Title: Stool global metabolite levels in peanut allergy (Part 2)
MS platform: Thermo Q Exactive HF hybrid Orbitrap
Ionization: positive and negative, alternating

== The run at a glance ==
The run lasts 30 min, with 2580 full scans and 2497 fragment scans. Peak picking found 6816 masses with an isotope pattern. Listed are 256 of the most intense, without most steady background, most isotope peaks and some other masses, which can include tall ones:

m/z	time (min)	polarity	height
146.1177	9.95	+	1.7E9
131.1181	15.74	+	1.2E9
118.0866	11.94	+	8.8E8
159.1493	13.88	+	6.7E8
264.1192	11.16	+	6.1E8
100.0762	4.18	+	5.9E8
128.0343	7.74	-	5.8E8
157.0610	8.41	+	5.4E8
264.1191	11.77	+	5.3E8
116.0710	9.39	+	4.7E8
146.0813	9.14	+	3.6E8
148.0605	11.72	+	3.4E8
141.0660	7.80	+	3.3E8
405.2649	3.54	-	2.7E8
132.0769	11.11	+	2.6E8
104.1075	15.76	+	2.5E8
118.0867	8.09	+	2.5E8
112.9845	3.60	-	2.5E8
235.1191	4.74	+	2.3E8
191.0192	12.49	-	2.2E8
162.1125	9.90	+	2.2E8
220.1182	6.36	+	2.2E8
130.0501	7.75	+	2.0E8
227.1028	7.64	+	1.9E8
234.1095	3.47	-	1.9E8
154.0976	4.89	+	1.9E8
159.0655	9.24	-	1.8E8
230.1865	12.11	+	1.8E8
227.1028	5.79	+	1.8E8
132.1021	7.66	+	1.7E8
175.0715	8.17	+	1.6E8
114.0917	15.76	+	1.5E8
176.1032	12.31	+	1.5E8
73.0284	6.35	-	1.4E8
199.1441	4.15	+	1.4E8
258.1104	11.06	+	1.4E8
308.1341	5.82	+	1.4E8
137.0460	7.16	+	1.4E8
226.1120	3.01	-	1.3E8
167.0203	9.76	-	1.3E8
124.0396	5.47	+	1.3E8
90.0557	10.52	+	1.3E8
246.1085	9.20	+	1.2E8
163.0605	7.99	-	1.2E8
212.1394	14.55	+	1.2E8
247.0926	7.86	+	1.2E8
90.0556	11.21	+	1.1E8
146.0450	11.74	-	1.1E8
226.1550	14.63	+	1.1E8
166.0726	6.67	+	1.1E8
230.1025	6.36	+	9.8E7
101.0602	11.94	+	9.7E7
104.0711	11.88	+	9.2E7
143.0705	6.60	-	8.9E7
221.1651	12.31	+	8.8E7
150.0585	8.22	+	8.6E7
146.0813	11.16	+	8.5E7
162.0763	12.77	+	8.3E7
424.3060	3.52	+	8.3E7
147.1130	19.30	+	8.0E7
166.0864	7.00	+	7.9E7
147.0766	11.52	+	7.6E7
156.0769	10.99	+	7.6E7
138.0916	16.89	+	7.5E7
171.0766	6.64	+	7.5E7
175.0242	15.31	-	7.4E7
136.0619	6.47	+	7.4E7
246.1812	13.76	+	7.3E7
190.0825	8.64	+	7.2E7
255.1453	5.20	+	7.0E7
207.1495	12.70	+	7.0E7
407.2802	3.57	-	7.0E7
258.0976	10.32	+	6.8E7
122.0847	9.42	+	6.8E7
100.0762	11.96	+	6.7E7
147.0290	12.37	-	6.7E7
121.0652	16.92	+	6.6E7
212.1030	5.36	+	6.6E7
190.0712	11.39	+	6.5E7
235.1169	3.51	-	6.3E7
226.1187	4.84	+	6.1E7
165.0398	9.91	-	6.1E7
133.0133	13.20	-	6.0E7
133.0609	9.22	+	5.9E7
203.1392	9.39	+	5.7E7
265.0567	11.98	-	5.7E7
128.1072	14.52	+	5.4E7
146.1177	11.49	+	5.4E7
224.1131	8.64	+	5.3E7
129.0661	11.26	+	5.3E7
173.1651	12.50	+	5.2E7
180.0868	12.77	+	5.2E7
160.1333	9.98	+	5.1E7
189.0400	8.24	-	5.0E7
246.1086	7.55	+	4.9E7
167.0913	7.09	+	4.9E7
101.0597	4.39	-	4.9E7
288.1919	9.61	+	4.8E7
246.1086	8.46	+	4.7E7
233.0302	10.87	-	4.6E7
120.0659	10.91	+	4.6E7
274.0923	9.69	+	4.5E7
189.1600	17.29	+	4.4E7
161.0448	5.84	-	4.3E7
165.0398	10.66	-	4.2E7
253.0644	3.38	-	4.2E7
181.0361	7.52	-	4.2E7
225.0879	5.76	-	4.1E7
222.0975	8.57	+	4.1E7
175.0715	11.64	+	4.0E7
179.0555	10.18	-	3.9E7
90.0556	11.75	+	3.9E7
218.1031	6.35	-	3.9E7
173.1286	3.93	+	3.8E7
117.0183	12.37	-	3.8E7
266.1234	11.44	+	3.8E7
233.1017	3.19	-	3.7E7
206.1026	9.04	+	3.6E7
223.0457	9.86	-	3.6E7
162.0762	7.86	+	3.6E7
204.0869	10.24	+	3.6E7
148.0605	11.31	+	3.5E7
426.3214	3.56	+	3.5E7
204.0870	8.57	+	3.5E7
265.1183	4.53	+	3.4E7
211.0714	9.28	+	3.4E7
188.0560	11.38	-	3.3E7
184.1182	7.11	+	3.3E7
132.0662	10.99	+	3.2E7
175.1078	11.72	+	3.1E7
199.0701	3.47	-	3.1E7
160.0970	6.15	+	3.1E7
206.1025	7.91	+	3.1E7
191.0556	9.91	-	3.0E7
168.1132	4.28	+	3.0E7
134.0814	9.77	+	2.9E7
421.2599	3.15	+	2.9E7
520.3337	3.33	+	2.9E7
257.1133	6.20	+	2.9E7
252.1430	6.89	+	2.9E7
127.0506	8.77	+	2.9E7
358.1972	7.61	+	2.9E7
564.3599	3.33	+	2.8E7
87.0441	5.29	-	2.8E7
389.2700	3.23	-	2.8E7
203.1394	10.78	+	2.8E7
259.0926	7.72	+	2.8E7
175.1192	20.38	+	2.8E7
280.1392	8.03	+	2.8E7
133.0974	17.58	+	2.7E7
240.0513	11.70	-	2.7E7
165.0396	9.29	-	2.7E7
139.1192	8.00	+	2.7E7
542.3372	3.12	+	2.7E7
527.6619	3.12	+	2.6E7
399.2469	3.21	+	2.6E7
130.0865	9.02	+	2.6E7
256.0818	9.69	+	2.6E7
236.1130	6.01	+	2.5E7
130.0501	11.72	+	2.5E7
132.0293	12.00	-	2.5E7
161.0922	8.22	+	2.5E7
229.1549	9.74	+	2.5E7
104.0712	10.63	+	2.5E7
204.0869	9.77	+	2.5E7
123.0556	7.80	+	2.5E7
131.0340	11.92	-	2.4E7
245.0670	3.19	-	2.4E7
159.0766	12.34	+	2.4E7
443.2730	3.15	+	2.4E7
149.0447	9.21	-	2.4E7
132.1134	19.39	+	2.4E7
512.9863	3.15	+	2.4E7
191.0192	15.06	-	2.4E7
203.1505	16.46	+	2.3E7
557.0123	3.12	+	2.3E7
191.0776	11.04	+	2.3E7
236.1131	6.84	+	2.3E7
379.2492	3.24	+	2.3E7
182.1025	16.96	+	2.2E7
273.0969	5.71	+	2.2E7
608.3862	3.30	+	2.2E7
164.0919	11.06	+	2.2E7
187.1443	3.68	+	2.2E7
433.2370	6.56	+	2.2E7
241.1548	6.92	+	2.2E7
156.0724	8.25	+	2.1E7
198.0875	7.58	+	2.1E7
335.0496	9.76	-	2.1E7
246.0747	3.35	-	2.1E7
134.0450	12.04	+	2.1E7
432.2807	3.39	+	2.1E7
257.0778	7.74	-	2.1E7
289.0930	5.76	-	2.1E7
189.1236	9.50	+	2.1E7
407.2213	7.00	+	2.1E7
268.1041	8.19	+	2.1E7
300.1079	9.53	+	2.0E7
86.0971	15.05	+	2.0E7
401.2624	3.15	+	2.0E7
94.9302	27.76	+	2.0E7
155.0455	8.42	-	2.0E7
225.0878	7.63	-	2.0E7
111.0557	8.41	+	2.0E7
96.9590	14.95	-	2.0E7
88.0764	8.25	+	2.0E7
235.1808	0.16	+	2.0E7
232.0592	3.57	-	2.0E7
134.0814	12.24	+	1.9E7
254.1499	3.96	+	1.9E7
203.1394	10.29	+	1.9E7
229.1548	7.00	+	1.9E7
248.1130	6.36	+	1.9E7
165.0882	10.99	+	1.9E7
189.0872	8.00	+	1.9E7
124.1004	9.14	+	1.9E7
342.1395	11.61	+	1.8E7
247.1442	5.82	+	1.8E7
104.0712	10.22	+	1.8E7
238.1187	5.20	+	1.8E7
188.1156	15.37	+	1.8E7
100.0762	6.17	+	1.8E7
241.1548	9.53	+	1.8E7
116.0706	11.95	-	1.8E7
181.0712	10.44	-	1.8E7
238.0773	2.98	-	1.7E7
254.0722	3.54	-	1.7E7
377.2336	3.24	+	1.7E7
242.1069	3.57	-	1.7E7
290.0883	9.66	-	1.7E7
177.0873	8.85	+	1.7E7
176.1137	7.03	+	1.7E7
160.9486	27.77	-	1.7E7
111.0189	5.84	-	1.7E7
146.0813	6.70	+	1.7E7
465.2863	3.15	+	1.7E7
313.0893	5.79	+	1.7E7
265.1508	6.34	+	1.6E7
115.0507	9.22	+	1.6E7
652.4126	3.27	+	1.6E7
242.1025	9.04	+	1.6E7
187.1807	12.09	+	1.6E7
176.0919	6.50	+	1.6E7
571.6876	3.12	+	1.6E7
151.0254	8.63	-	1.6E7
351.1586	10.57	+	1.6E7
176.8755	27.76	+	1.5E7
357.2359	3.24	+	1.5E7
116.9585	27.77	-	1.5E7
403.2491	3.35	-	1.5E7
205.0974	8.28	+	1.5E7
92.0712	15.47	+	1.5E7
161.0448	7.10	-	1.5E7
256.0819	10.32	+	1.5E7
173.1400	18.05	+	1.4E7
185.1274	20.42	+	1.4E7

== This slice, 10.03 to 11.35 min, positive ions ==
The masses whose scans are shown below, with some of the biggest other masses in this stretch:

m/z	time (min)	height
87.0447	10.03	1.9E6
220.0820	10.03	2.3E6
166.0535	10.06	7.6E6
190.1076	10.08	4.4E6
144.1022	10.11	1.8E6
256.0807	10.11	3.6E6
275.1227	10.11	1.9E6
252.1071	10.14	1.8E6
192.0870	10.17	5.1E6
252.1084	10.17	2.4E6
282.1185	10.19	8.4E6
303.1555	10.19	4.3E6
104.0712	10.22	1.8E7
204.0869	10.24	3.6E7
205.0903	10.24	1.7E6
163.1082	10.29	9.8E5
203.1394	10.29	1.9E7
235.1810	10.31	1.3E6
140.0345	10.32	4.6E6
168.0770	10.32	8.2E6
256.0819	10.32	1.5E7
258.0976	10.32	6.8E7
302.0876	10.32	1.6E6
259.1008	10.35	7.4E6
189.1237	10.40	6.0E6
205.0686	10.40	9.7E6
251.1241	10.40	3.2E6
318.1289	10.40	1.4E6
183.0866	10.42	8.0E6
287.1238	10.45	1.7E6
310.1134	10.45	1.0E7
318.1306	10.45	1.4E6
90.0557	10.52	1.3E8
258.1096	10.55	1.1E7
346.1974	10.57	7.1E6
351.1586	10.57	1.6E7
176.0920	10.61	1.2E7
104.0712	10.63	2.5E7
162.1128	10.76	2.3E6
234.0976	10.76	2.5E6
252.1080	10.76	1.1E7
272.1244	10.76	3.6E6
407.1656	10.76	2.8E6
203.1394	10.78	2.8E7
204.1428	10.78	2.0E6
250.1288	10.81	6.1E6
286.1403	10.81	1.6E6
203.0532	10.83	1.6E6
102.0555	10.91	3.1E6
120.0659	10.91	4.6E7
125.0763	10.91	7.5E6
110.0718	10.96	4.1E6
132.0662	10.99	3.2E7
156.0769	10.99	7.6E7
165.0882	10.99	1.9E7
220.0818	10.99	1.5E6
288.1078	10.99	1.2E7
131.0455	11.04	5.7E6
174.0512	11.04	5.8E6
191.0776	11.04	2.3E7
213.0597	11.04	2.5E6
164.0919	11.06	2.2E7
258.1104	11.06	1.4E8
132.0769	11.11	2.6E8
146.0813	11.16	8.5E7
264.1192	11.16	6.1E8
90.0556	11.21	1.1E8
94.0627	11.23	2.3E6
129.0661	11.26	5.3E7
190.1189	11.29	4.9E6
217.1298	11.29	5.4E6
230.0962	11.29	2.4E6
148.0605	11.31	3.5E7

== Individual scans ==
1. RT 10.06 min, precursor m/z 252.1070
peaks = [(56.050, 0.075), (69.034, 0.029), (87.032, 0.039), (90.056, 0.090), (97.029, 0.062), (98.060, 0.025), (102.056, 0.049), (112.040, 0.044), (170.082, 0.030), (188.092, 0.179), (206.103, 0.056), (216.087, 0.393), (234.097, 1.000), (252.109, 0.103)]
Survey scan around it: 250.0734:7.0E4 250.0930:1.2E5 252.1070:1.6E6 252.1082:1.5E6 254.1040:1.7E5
C9H18NO7+; most likely C9H17NO7 as [M+H]+. No structure assigned. Confidence 0.99. Likely class: Carboxylic acids and derivatives.
Ranked candidates for C9H17NO7 [M+H]+: 0.21 N-(1-Deoxy-1-fructosyl)alanine, CC(NCC1(O)OC(CO)C(O)C1O)C(=O)O; 0.16 N-(1-deoxy-fructopyranos-1-yl)-alanine betaine, CC(NCC1(O)OCC(O)C(O)C1O)C(=O)O; 0.14 CC(NC(C=O)C(O)C(O)C(O)CO)C(=O)O; 0.04 CC(NCC(=O)C(O)C(O)C(O)CO)C(=O)O; 0.45 other
Assigned peaks: 56.050 = C3H6N+; 90.056 = C3H8NO2+; 97.029 = C5H5O2+; 102.056 = C4H8NO2+; 112.040 = C5H6NO2+; 188.092 = C8H14NO4+; 206.103 = C8H16NO5+; 216.087 = C9H14NO5+; 234.097 = C9H16NO6+; 252.109 = C9H18NO7+ precursor

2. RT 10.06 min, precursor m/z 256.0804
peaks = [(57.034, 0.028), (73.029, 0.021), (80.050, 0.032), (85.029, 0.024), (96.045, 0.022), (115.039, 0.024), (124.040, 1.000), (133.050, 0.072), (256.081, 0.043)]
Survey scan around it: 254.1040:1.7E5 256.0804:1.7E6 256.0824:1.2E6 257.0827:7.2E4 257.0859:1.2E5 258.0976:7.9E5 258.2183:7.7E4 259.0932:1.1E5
[M]+ of C11H14NO6, probably ribosylnicotinic acid, O=C([O-])c1ccc[n+](C2OC(CO)C(O)C2O)c1. Confidence 0.83. Likely class: Organooxygen compounds.
Ranked candidates for C11H13NO6 [M]+: 0.83 ribosylnicotinic acid, O=C([O-])c1ccc[n+](C2OC(CO)C(O)C2O)c1; 0.17 other
Assigned peaks: 124.040 = C6H6NO2+ (piece *[n+]1cccc(C(=O)[O-])c1); 133.050 = C5H9O4+ (piece *C1OC(CO)C(O)C1O); 256.081 = C11H14NO6+ precursor

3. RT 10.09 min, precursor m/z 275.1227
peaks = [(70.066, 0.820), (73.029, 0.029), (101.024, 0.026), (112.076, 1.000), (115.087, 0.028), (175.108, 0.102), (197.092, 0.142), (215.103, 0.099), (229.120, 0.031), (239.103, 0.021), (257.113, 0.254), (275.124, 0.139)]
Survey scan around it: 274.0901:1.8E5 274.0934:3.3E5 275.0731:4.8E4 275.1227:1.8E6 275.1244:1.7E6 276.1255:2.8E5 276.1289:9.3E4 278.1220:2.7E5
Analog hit: 2,5-Bis(acetylamino)pentanoic acid | CC(=O)NCCCC(NC(C)=O)C(=O)O | [M+H]+ | delta +58.0055 | +C2H2O2. (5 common, 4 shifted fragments) So [M+H]+ of C11H18N2O6. The formula is firmer than the structure.
Assigned peaks: 70.066 = C4H8N+; 112.076 = C6H10NO+; 115.087 = C5H11N2O+; 175.108 = C7H15N2O3+; 197.092 = C9H13N2O3+; 215.103 = C9H15N2O4+; 229.120 = C10H17N2O4+; 257.113 = C11H17N2O5+; 275.124 = C11H19N2O6+ precursor

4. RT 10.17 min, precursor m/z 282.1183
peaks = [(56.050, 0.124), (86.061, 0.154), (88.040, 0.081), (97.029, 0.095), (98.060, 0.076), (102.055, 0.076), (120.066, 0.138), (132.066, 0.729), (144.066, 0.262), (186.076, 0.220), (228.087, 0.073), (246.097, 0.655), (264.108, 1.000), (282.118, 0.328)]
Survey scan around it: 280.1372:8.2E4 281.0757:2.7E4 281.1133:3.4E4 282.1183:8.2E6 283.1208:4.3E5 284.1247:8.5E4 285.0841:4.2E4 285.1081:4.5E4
C10H20NO8+; most likely C10H19NO8 as [M+H]+. No structure assigned. Confidence 0.97.
Ranked candidates for C10H19NO8 [M+H]+: 0.09 N-(1-Deoxy-1-fructosyl)threonine, CC(O)C(NCC1(O)OC(CO)C(O)C1O)C(=O)O; 0.05 CC(O)C(NCC1(O)OCC(O)C(O)C1O)C(=O)O; 0.05 CC(O)C(NCC(=O)C(O)C(O)C(O)CO)C(=O)O; 0.81 other
Assigned peaks: 56.050 = C3H6N+; 86.061 = C4H8NO+; 88.040 = C3H6NO2+; 97.029 = C5H5O2+; 98.060 = C5H8NO+; 102.055 = C4H8NO2+; 120.066 = C4H10NO3+; 132.066 = C5H10NO3+; 144.066 = C6H10NO3+; 186.076 = C8H12NO4+; 228.087 = C10H14NO5+; 246.097 = C10H16NO6+; 264.108 = C10H18NO7+; 282.118 = C10H20NO8+ precursor

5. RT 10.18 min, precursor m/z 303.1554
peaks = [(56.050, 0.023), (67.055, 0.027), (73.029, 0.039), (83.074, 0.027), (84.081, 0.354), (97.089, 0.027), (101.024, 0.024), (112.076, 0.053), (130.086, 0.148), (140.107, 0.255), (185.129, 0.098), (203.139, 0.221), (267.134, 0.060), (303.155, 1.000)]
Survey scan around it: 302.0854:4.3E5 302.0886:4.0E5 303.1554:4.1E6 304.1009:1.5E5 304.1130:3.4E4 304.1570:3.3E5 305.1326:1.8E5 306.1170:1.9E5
Ion formula C13H23N2O6+; adduct and structure open. Confidence 0.91. Likely class: Carboxylic acids and derivatives.
Assigned peaks: 56.050 = C3H6N+; 67.055 = C5H7+; 73.029 = C3H5O2+; 84.081 = C5H10N+; 101.024 = C4H5O3+; 112.076 = C6H10NO+; 130.086 = C6H12NO2+; 140.107 = C8H14NO+; 185.129 = C9H17N2O2+; 203.139 = C9H19N2O3+; 267.134 = C13H19N2O4+; 303.155 = C13H23N2O6+ precursor

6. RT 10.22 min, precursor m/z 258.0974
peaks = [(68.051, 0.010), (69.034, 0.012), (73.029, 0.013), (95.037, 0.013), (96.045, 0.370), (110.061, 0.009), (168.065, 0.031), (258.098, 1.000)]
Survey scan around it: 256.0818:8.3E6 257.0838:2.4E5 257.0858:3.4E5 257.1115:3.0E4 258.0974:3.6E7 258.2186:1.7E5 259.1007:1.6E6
Best ion formula, uncertain: C11H16NO6+. Another ion of the same compound would help confirm this. Confidence 0.67.
Assigned peaks: 96.045 = C5H6NO+; 168.065 = C8H10NO3+; 258.098 = C11H16NO6+ precursor

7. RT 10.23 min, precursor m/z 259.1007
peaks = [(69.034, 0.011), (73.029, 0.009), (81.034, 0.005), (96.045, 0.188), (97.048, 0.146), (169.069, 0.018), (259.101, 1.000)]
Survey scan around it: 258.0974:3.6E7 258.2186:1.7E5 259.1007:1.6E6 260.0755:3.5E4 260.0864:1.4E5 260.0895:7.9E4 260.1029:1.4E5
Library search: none. No formula scored well. Neutral losses: C6H10O5 to 97.048. By mass alone: 69.034 C4H5O+.

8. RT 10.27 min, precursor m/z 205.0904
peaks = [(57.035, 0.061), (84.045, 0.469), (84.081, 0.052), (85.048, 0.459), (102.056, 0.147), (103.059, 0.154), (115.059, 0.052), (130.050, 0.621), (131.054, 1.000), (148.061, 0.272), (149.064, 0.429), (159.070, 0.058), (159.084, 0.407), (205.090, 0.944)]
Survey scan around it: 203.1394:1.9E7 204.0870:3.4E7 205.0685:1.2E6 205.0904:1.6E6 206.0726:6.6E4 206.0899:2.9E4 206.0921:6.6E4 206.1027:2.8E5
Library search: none. No formula scored well. Neutral losses: CH2O2 to 159.084. By mass alone: 57.035 C3H5O+.

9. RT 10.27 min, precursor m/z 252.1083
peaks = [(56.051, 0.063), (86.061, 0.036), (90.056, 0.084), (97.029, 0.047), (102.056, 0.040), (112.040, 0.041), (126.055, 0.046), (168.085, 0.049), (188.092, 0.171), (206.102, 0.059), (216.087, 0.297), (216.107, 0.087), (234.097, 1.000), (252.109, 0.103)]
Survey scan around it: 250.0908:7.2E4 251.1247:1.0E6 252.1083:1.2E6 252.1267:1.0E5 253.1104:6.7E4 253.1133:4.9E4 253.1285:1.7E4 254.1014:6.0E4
C9H18NO7+; most likely C9H17NO7 as [M+H]+. No structure assigned. Confidence 0.97. Likely class: Carboxylic acids and derivatives.
Ranked candidates for C9H17NO7 [M+H]+: 0.21 N-(1-Deoxy-1-fructosyl)alanine, CC(NCC1(O)OC(CO)C(O)C1O)C(=O)O; 0.16 N-(1-deoxy-fructopyranos-1-yl)-alanine betaine, CC(NCC1(O)OCC(O)C(O)C1O)C(=O)O; 0.14 CC(NC(C=O)C(O)C(O)C(O)CO)C(=O)O; 0.04 CC(NCC(=O)C(O)C(O)C(O)CO)C(=O)O; 0.45 other
Assigned peaks: 56.051 = C3H6N+; 90.056 = C3H8NO2+; 97.029 = C5H5O2+; 102.056 = C4H8NO2+; 112.040 = C5H6NO2+; 126.055 = C6H8NO2+; 188.092 = C8H14NO4+; 206.102 = C8H16NO5+; 216.087 = C9H14NO5+; 234.097 = C9H16NO6+; 252.109 = C9H18NO7+ precursor

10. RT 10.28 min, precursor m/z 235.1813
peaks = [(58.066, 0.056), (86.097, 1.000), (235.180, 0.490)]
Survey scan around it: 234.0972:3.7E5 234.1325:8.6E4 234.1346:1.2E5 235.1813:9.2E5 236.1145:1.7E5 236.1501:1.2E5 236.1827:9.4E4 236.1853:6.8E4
C14H23N2O+; most likely C14H22N2O as [M+H]+. No structure assigned. Confidence 0.99.
Assigned peaks: 58.066 = C3H8N+; 86.097 = C5H12N+; 235.180 = C14H23N2O+ precursor

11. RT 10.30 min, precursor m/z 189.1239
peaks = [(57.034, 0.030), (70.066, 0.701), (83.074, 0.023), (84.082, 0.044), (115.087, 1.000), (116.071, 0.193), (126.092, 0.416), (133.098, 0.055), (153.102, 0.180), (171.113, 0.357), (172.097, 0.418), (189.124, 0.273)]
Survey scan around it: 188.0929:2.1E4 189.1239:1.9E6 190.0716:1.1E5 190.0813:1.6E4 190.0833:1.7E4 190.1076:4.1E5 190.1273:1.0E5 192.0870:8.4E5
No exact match. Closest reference: 3-hydroxybutyroyl ornithine, CC(O)CC(=O)NC(CCCN)C(=O)O ([M+H]+ 219.1339), shifted by -30.0106 (-CH2O). 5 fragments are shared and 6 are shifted. Formula C8H16N2O3, [M+H]+. Treat the relationship as a lead only.
Assigned peaks: 57.034 = C3H5O+; 70.066 = C4H8N+; 115.087 = C5H11N2O+; 116.071 = C5H10NO2+; 126.092 = C7H12NO+; 133.098 = C5H13N2O2+; 153.102 = C8H13N2O+; 171.113 = C8H15N2O2+; 172.097 = C8H14NO3+; 189.124 = C8H17N2O3+ precursor

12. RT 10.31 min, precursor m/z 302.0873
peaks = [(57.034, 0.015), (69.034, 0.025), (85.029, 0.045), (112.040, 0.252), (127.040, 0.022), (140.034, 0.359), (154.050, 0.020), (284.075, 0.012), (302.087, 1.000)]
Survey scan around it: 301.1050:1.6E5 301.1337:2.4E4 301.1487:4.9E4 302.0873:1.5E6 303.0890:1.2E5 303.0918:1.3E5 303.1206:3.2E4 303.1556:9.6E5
C12H16NO8+; most likely C12H15NO8 as [M+H]+. No structure assigned. Confidence 0.92.
Ranked candidates for C12H15NO8 [M+H]+: 0.10 O=C(O)c1cn(C2OC(CO)C(O)C(O)C2O)ccc1=O (in silico); 0.07 O=C(O)c1cnccc1OC1OC(CO)C(O)C(O)C1O; 0.83 other
Assigned peaks: 57.034 = C3H5O+; 69.034 = C4H5O+; 85.029 = C4H5O2+; 112.040 = C5H6NO2+; 127.040 = C6H7O3+; 140.034 = C6H6NO3+; 154.050 = C7H8NO3+; 302.087 = C12H16NO8+ precursor

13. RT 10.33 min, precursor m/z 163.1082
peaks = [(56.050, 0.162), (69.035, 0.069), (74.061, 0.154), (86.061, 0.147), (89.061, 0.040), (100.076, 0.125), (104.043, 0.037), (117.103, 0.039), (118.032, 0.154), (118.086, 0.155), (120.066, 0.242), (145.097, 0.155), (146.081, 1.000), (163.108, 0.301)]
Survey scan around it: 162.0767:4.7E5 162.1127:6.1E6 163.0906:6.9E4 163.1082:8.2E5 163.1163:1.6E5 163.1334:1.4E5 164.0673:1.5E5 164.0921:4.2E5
C6H15N2O3+; most likely C6H14N2O3 as [M+H]+. No structure assigned. Confidence 0.82.
Ranked candidates for C6H14N2O3 [M+H]+: 0.33 2-(2-aminoethylamino)-3-hydroxybutanoic acid, CC(O)C(NCCN)C(=O)O; 0.10 CC(N)NC(C(=O)O)C(C)O (in silico); 0.57 other
Assigned peaks: 56.050 = C3H6N+; 69.035 = C4H5O+; 74.061 = C3H8NO+; 86.061 = C4H8NO+; 89.061 = C4H9O2+; 100.076 = C5H10NO+; 118.086 = C5H12NO2+; 120.066 = C4H10NO3+; 145.097 = C6H13N2O2+; 146.081 = C6H12NO3+; 163.108 = C6H15N2O3+ precursor

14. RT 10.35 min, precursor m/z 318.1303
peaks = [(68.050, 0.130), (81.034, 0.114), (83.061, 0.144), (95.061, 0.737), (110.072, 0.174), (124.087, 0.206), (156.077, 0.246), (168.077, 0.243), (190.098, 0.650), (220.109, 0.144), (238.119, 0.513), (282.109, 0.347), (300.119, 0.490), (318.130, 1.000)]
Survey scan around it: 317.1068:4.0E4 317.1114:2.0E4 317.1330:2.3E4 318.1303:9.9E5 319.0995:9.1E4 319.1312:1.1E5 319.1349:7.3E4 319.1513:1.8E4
C12H20N3O7+; most likely C12H19N3O7 as [M+H]+. No structure assigned. Confidence 0.97.
Ranked candidates for C12H19N3O7 [M+H]+: 0.20 <small>D</small>-Fructose-<small>L</small>-histidine, O=C(O)C(Cc1cnc[nH]1)NCC(=O)C(O)C(O)C(O)CO; 0.12 N-(1-Deoxy-1-fructosyl)histidine, O=C(O)C(Cc1c[nH]cn1)NCC1(O)OC(CO)C(O)C1O; 0.05 O=C(O)C(Cc1cnc[nH]1)NCC1(O)OCC(O)C(O)C1O; 0.63 other
Assigned peaks: 68.050 = C4H6N+; 81.034 = C5H5O+; 83.061 = C4H7N2+; 95.061 = C5H7N2+; 110.072 = C5H8N3+; 124.087 = C6H10N3+; 156.077 = C6H10N3O2+; 168.077 = C7H10N3O2+; 190.098 = C10H12N3O+; 220.109 = C11H14N3O2+; 238.119 = C11H16N3O3+; 282.109 = C12H16N3O5+; 300.119 = C12H18N3O6+; 318.130 = C12H20N3O7+ precursor

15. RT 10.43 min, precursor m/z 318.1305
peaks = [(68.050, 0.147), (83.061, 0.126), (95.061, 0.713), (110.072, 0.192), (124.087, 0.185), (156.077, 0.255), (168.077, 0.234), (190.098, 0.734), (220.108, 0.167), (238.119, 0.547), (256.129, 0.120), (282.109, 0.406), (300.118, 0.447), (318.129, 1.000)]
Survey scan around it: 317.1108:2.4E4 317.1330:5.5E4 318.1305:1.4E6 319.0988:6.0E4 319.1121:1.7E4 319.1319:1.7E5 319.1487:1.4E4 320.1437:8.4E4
C12H20N3O7+; most likely C12H19N3O7 as [M+H]+. No structure assigned. Confidence 0.97. Likely class: Carboxylic acids and derivatives.
Ranked candidates for C12H19N3O7 [M+H]+: 0.20 <small>D</small>-Fructose-<small>L</small>-histidine, O=C(O)C(Cc1cnc[nH]1)NCC(=O)C(O)C(O)C(O)CO; 0.12 N-(1-Deoxy-1-fructosyl)histidine, O=C(O)C(Cc1c[nH]cn1)NCC1(O)OC(CO)C(O)C1O; 0.05 O=C(O)C(Cc1cnc[nH]1)NCC1(O)OCC(O)C(O)C1O; 0.63 other
Assigned peaks: 68.050 = C4H6N+; 83.061 = C4H7N2+; 95.061 = C5H7N2+; 110.072 = C5H8N3+; 124.087 = C6H10N3+; 156.077 = C6H10N3O2+; 168.077 = C7H10N3O2+; 190.098 = C10H12N3O+; 220.108 = C11H14N3O2+; 238.119 = C11H16N3O3+; 256.129 = C11H18N3O4+; 282.109 = C12H16N3O5+; 300.118 = C12H18N3O6+; 318.129 = C12H20N3O7+ precursor

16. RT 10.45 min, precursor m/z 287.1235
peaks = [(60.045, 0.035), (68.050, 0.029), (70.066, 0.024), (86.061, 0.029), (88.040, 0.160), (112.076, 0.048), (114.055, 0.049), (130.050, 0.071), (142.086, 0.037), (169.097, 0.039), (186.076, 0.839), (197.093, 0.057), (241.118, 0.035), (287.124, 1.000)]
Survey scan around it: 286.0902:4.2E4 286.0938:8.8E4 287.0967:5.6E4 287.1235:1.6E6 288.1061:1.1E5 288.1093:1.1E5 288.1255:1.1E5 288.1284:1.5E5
Ion formula C12H19N2O6+; adduct and structure open. Confidence 1.00. Likely class: Carboxylic acids and derivatives.
Assigned peaks: 60.045 = C2H6NO+; 88.040 = C3H6NO2+; 112.076 = C6H10NO+; 114.055 = C5H8NO2+; 130.050 = C5H8NO3+; 142.086 = C7H12NO2+; 169.097 = C8H13N2O2+; 186.076 = C8H12NO4+; 197.093 = C9H13N2O3+; 241.118 = C11H17N2O4+; 287.124 = C12H19N2O6+ precursor

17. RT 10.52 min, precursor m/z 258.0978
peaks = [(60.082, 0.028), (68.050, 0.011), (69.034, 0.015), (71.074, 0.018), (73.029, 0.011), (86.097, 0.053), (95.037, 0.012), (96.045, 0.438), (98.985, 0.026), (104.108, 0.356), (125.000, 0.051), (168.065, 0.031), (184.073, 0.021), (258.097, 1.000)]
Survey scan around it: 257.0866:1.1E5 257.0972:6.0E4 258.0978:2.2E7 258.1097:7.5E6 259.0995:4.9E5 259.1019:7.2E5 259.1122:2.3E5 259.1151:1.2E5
Best ion formula, uncertain: C11H16NO6+. Another ion of the same compound would help confirm this. Confidence 0.68.
Assigned peaks: 60.082 = C3H10N+; 86.097 = C5H12N+; 96.045 = C5H6NO+; 168.065 = C8H10NO3+; 258.097 = C11H16NO6+ precursor

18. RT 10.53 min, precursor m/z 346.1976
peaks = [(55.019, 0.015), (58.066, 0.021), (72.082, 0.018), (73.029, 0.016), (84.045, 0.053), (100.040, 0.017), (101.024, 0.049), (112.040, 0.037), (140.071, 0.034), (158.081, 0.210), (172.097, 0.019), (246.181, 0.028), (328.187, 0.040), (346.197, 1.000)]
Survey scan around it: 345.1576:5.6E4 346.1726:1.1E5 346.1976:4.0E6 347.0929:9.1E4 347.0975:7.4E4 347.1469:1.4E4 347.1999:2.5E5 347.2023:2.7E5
C15H28N3O6+; most likely C15H27N3O6 as [M+H]+. No structure assigned. Confidence 0.95. Likely class: Carboxylic acids and derivatives.
Ranked candidates for C15H27N3O6 [M+H]+: 0.22 O=C(O)CCC(=O)NCCCCNCCCNC(=O)CCC(=O)O (in silico); 0.78 other
Assigned peaks: 55.019 = C3H3O+; 58.066 = C3H8N+; 72.082 = C4H10N+; 73.029 = C3H5O2+; 84.045 = C4H6NO+; 100.040 = C4H6NO2+; 101.024 = C4H5O3+; 112.040 = C5H6NO2+; 140.071 = C7H10NO2+; 158.081 = C7H12NO3+; 172.097 = C8H14NO3+; 246.181 = C11H24N3O3+; 328.187 = C15H26N3O5+; 346.197 = C15H28N3O6+ precursor

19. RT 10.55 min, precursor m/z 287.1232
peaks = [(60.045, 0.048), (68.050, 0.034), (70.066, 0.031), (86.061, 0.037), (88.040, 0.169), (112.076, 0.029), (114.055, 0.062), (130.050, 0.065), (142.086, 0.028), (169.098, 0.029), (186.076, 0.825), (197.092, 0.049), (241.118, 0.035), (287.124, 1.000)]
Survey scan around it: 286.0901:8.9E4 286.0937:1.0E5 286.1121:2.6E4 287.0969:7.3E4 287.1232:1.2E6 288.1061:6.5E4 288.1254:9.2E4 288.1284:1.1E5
Ion formula C12H19N2O6+; adduct and structure open. Confidence 1.00.
Assigned peaks: 60.045 = C2H6NO+; 68.050 = C4H6N+; 86.061 = C4H8NO+; 88.040 = C3H6NO2+; 114.055 = C5H8NO2+; 130.050 = C5H8NO3+; 186.076 = C8H12NO4+; 197.092 = C9H13N2O3+; 241.118 = C11H17N2O4+; 287.124 = C12H19N2O6+ precursor

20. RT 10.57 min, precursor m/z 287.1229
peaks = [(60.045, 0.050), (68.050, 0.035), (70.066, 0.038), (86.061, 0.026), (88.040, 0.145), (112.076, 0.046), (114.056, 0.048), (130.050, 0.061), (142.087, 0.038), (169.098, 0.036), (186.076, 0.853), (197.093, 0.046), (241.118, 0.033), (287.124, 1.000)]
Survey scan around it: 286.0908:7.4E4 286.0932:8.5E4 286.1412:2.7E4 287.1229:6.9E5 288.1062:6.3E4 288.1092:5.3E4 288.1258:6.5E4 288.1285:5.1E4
Ion formula C12H19N2O6+; adduct and structure open. Confidence 1.00. Likely class: Carboxylic acids and derivatives.
Assigned peaks: 60.045 = C2H6NO+; 68.050 = C4H6N+; 70.066 = C4H8N+; 88.040 = C3H6NO2+; 112.076 = C6H10NO+; 114.056 = C5H8NO2+; 130.050 = C5H8NO3+; 142.087 = C7H12NO2+; 169.098 = C8H13N2O2+; 186.076 = C8H12NO4+; 197.093 = C9H13N2O3+; 287.124 = C12H19N2O6+ precursor

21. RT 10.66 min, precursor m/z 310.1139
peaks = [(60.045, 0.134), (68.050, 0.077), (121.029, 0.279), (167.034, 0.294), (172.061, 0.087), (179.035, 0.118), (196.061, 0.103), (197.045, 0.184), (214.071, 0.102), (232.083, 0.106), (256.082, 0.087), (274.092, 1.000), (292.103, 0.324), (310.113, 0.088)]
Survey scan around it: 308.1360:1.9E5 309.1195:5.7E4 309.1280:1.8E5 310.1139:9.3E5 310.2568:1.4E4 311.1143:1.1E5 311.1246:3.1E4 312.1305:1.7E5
[M+H]+, C11H19NO9, CC(=O)NC1C(O)CC(O)(C(=O)O)OC1C(O)C(O)CO, N-acetylneuraminate [level 2] The isomer Aceneuramic acid (CC(=O)NC(C(O)CC(=O)C(=O)O)C(O)C(O)C(O)CO) fits about as well.
Assigned peaks: 60.045 = C2H6NO+; 68.050 = C4H6N+; 121.029 = C7H5O2+; 167.034 = C8H7O4+; 172.061 = C7H10NO4+; 179.035 = C9H7O4+; 196.061 = C9H10NO4+; 197.045 = C9H9O5+; 214.071 = C9H12NO5+; 232.083 = C9H14NO6+; 256.082 = C11H14NO6+; 274.092 = C11H16NO7+; 292.103 = C11H18NO8+; 310.113 = C11H20NO9+ precursor

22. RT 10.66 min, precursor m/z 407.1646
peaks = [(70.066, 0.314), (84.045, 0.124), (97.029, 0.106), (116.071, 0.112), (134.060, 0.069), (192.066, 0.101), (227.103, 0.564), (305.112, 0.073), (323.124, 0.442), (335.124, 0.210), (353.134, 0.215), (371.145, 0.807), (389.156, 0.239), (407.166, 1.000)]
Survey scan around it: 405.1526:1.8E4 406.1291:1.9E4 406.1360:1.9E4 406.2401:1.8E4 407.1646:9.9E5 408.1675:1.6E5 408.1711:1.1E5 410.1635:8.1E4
Best ion formula, uncertain: C16H27N2O10+. Confidence 0.69.
Assigned peaks: 70.066 = C4H8N+; 84.045 = C4H6NO+; 97.029 = C5H5O2+; 116.071 = C5H10NO2+; 134.060 = C8H8NO+; 192.066 = C10H10NO3+; 227.103 = C10H15N2O4+; 305.112 = C15H17N2O5+; 323.124 = C15H19N2O6+; 335.124 = C16H19N2O6+; 353.134 = C16H21N2O7+; 371.145 = C16H23N2O8+; 389.156 = C16H25N2O9+; 407.166 = C16H27N2O10+ precursor

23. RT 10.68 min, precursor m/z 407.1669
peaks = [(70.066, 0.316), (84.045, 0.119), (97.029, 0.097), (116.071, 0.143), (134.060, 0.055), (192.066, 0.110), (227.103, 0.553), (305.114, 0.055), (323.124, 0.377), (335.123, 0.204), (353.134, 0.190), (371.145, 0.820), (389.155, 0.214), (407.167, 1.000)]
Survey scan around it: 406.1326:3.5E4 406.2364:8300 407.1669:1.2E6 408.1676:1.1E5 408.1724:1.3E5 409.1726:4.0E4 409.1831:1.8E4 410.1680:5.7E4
Best ion formula, uncertain: C16H27N2O10+. Confidence 0.69.
Assigned peaks: 70.066 = C4H8N+; 84.045 = C4H6NO+; 97.029 = C5H5O2+; 116.071 = C5H10NO2+; 134.060 = C8H8NO+; 192.066 = C10H10NO3+; 227.103 = C10H15N2O4+; 305.114 = C15H17N2O5+; 323.124 = C15H19N2O6+; 335.123 = C16H19N2O6+; 353.134 = C16H21N2O7+; 371.145 = C16H23N2O8+; 389.155 = C16H25N2O9+; 407.167 = C16H27N2O10+ precursor

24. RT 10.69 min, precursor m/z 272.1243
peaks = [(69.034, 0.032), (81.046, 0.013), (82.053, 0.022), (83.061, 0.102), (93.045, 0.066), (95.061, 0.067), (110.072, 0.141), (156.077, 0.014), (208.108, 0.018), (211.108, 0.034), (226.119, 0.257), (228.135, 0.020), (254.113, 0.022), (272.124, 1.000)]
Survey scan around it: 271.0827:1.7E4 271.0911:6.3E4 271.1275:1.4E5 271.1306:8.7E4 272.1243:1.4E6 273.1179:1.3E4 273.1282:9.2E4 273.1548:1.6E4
Ion formula C11H18N3O5+; adduct and structure open. Confidence 0.99. Likely class: Carboxylic acids and derivatives.
Assigned peaks: 69.034 = C4H5O+; 81.046 = C4H5N2+; 83.061 = C4H7N2+; 93.045 = C5H5N2+; 95.061 = C5H7N2+; 110.072 = C5H8N3+; 156.077 = C6H10N3O2+; 208.108 = C10H14N3O2+; 211.108 = C10H15N2O3+; 226.119 = C10H16N3O3+; 228.135 = C10H18N3O3+; 254.113 = C11H16N3O4+; 272.124 = C11H18N3O5+ precursor

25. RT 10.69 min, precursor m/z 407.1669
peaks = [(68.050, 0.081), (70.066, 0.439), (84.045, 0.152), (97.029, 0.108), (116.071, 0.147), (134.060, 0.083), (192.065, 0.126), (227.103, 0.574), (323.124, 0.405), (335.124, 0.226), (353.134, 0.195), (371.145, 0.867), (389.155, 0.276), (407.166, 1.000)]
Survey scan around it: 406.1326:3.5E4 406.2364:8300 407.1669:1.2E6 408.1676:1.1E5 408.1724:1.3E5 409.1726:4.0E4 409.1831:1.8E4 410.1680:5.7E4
Best ion formula, uncertain: C16H27N2O10+. Confidence 0.69.
Assigned peaks: 68.050 = C4H6N+; 70.066 = C4H8N+; 84.045 = C4H6NO+; 97.029 = C5H5O2+; 116.071 = C5H10NO2+; 134.060 = C8H8NO+; 192.065 = C10H10NO3+; 227.103 = C10H15N2O4+; 323.124 = C15H19N2O6+; 335.124 = C16H19N2O6+; 353.134 = C16H21N2O7+; 371.145 = C16H23N2O8+; 389.155 = C16H25N2O9+; 407.166 = C16H27N2O10+ precursor

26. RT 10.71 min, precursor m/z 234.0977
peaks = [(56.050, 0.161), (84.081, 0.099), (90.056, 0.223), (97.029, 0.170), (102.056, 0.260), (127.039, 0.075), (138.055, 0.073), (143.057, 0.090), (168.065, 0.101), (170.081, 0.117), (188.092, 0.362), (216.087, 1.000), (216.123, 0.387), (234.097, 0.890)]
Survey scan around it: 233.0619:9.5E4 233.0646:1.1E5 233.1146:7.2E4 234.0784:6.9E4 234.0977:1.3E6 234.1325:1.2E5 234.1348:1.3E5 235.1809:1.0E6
Ion formula C9H16NO6+; adduct and structure open. Confidence 1.00. Likely class: Carboxylic acids and derivatives.
Assigned peaks: 56.050 = C3H6N+; 84.081 = C5H10N+; 90.056 = C3H8NO2+; 97.029 = C5H5O2+; 102.056 = C4H8NO2+; 127.039 = C6H7O3+; 138.055 = C7H8NO2+; 168.065 = C8H10NO3+; 170.081 = C8H12NO3+; 188.092 = C8H14NO4+; 216.087 = C9H14NO5+; 234.097 = C9H16NO6+ precursor

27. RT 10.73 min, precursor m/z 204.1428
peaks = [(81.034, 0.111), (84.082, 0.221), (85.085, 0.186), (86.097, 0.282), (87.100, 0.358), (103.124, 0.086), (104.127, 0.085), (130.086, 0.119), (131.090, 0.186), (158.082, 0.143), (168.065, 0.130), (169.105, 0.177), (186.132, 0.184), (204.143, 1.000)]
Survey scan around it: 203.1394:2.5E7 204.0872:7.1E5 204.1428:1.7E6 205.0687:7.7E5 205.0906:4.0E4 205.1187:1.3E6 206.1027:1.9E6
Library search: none. No formula scored well. Neutral losses: H2O to 186.132, H2O + NH3 to 169.105. By mass alone: 86.097 C5H12N+, 84.082 C5H10N+.

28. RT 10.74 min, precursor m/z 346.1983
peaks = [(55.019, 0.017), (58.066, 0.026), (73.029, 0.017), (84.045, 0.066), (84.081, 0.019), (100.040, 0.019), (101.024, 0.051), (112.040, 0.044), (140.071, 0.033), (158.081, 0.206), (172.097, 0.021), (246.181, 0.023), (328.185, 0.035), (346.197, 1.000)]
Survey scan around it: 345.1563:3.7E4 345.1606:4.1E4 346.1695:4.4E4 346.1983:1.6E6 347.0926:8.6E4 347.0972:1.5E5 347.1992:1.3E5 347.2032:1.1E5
C15H28N3O6+; most likely C15H27N3O6 as [M+H]+. No structure assigned. Confidence 0.95. Likely class: Carboxylic acids and derivatives.
Ranked candidates for C15H27N3O6 [M+H]+: 0.22 O=C(O)CCC(=O)NCCCCNCCCNC(=O)CCC(=O)O (in silico); 0.78 other
Assigned peaks: 55.019 = C3H3O+; 58.066 = C3H8N+; 73.029 = C3H5O2+; 84.045 = C4H6NO+; 84.081 = C5H10N+; 100.040 = C4H6NO2+; 101.024 = C4H5O3+; 112.040 = C5H6NO2+; 140.071 = C7H10NO2+; 158.081 = C7H12NO3+; 172.097 = C8H14NO3+; 246.181 = C11H24N3O3+; 328.185 = C15H26N3O5+; 346.197 = C15H28N3O6+ precursor

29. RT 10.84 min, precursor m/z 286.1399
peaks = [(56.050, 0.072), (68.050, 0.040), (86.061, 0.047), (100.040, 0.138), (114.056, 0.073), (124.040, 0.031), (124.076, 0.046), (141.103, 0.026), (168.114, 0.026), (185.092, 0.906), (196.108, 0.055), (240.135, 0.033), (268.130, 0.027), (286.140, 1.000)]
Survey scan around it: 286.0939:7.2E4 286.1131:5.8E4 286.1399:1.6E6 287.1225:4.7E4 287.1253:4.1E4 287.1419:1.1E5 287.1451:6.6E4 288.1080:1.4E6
Ion formula C12H20N3O5+; adduct and structure open. Confidence 0.99. Likely class: Carboxylic acids and derivatives.
Assigned peaks: 56.050 = C3H6N+; 68.050 = C4H6N+; 86.061 = C4H8NO+; 100.040 = C4H6NO2+; 114.056 = C5H8NO2+; 124.076 = C7H10NO+; 185.092 = C8H13N2O3+; 196.108 = C9H14N3O2+; 286.140 = C12H20N3O5+ precursor

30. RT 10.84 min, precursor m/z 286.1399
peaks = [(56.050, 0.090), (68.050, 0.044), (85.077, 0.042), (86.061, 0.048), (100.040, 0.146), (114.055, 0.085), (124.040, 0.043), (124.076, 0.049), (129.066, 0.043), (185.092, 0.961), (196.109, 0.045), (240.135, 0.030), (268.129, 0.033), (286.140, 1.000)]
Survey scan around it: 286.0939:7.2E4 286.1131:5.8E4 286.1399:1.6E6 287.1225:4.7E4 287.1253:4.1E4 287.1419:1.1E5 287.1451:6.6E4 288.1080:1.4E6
Ion formula C12H20N3O5+; adduct and structure open. Confidence 0.99. Likely class: Carboxylic acids and derivatives.
Assigned peaks: 56.050 = C3H6N+; 68.050 = C4H6N+; 85.077 = C4H9N2+; 86.061 = C4H8NO+; 100.040 = C4H6NO2+; 114.055 = C5H8NO2+; 124.040 = C6H6NO2+; 124.076 = C7H10NO+; 129.066 = C5H9N2O2+; 185.092 = C8H13N2O3+; 196.109 = C9H14N3O2+; 286.140 = C12H20N3O5+ precursor

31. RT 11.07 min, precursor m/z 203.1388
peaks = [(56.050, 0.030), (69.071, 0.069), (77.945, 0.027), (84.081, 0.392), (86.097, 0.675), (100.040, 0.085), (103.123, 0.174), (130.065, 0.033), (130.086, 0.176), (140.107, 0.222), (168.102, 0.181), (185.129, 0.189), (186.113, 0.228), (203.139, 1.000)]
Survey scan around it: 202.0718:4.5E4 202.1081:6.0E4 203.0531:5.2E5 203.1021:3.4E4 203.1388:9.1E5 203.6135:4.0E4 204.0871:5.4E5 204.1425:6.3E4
C9H19N2O3+; most likely C9H18N2O3 as [M+H]+. No structure assigned. Confidence 0.96. Likely class: Fatty Acyls.
Ranked candidates for C9H18N2O3 [M+H]+: 0.23 4-(5-aminopentylamino)-4-oxobutanoic acid, NCCCCCNC(=O)CCC(=O)O (in silico); 0.77 other
Assigned peaks: 56.050 = C3H6N+; 69.071 = C5H9+; 84.081 = C5H10N+; 86.097 = C5H12N+; 100.040 = C4H6NO2+; 103.123 = C5H15N2+; 130.086 = C6H12NO2+; 140.107 = C8H14NO+; 168.102 = C9H14NO2+; 185.129 = C9H17N2O2+; 186.113 = C9H16NO3+; 203.139 = C9H19N2O3+ precursor

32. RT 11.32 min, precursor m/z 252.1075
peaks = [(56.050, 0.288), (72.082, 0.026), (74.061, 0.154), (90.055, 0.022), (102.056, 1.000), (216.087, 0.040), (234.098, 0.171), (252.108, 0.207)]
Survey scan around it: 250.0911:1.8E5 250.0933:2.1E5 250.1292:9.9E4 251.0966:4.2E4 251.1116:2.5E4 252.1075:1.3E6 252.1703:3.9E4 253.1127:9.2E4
C9H18NO7+; most likely C9H17NO7 as [M+H]+. No structure assigned. Confidence 0.98.
Assigned peaks: 56.050 = C3H6N+; 74.061 = C3H8NO+; 102.056 = C4H8NO2+; 234.098 = C9H16NO6+; 252.108 = C9H18NO7+ precursor

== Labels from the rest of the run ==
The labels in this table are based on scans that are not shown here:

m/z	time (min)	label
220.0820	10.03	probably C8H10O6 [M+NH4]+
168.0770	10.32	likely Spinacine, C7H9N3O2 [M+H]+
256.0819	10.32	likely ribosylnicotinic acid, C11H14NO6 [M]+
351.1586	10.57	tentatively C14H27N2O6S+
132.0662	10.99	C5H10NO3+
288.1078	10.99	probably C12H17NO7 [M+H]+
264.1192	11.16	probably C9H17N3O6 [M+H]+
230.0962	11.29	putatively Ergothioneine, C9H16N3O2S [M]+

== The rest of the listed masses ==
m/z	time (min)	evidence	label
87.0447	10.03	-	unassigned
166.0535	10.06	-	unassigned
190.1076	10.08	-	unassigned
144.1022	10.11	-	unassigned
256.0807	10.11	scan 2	likely ribosylnicotinic acid, C11H14NO6 [M]+
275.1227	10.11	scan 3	probably C11H18N2O6 [M+H]+
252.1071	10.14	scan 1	probably C9H17NO7 [M+H]+
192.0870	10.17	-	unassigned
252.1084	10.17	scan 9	probably C9H17NO7 [M+H]+
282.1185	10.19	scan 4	probably C10H19NO8 [M+H]+
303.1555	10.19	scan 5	C13H23N2O6+
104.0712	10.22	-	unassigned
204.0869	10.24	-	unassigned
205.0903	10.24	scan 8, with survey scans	probably an isotope peak of 204.0869
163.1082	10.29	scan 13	probably C6H14N2O3 [M+H]+
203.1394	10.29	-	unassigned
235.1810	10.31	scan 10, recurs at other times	probably C14H22N2O [M+H]+ (perhaps background, or a peak's tail)
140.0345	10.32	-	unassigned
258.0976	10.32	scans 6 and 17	tentatively C11H16NO6+
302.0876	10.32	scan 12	probably C12H15NO8 [M+H]+
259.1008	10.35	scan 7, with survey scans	probably an isotope peak of 258.0976
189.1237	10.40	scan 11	probably C8H16N2O3 [M+H]+
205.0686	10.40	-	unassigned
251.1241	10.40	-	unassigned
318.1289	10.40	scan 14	probably C12H19N3O7 [M+H]+
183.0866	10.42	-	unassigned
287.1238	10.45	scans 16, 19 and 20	C12H19N2O6+
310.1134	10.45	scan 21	putatively N-acetylneuraminate or an isomer, C11H19NO9 [M+H]+
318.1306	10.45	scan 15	probably C12H19N3O7 [M+H]+
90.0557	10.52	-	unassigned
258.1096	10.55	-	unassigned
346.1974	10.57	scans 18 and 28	probably C15H27N3O6 [M+H]+
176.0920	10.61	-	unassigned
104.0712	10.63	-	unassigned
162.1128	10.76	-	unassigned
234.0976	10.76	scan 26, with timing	probably [M+H-H2O]+ of the molecule that gives 252.1080 (C9H17NO7)
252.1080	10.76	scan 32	probably C9H17NO7 [M+H]+
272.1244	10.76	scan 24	C11H18N3O5+
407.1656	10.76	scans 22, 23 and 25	tentatively C16H27N2O10+
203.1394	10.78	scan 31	probably C9H18N2O3 [M+H]+
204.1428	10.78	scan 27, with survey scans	probably an isotope peak of 203.1394
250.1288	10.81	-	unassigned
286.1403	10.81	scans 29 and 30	C12H20N3O5+
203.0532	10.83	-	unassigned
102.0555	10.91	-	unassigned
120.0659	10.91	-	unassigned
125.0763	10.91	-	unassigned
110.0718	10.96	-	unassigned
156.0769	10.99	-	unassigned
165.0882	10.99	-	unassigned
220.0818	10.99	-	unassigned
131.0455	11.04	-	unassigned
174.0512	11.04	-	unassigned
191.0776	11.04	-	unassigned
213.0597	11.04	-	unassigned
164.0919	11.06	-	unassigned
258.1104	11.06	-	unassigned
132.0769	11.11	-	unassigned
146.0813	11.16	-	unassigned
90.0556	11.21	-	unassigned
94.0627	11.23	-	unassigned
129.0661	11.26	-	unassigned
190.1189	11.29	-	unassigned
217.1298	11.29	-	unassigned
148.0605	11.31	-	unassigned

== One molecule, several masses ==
- At 10.76 min, 2 masses probably come from one molecule, C9H17NO7: 252.1080 [M+H]+ and 234.0976 [M+H-H2O]+.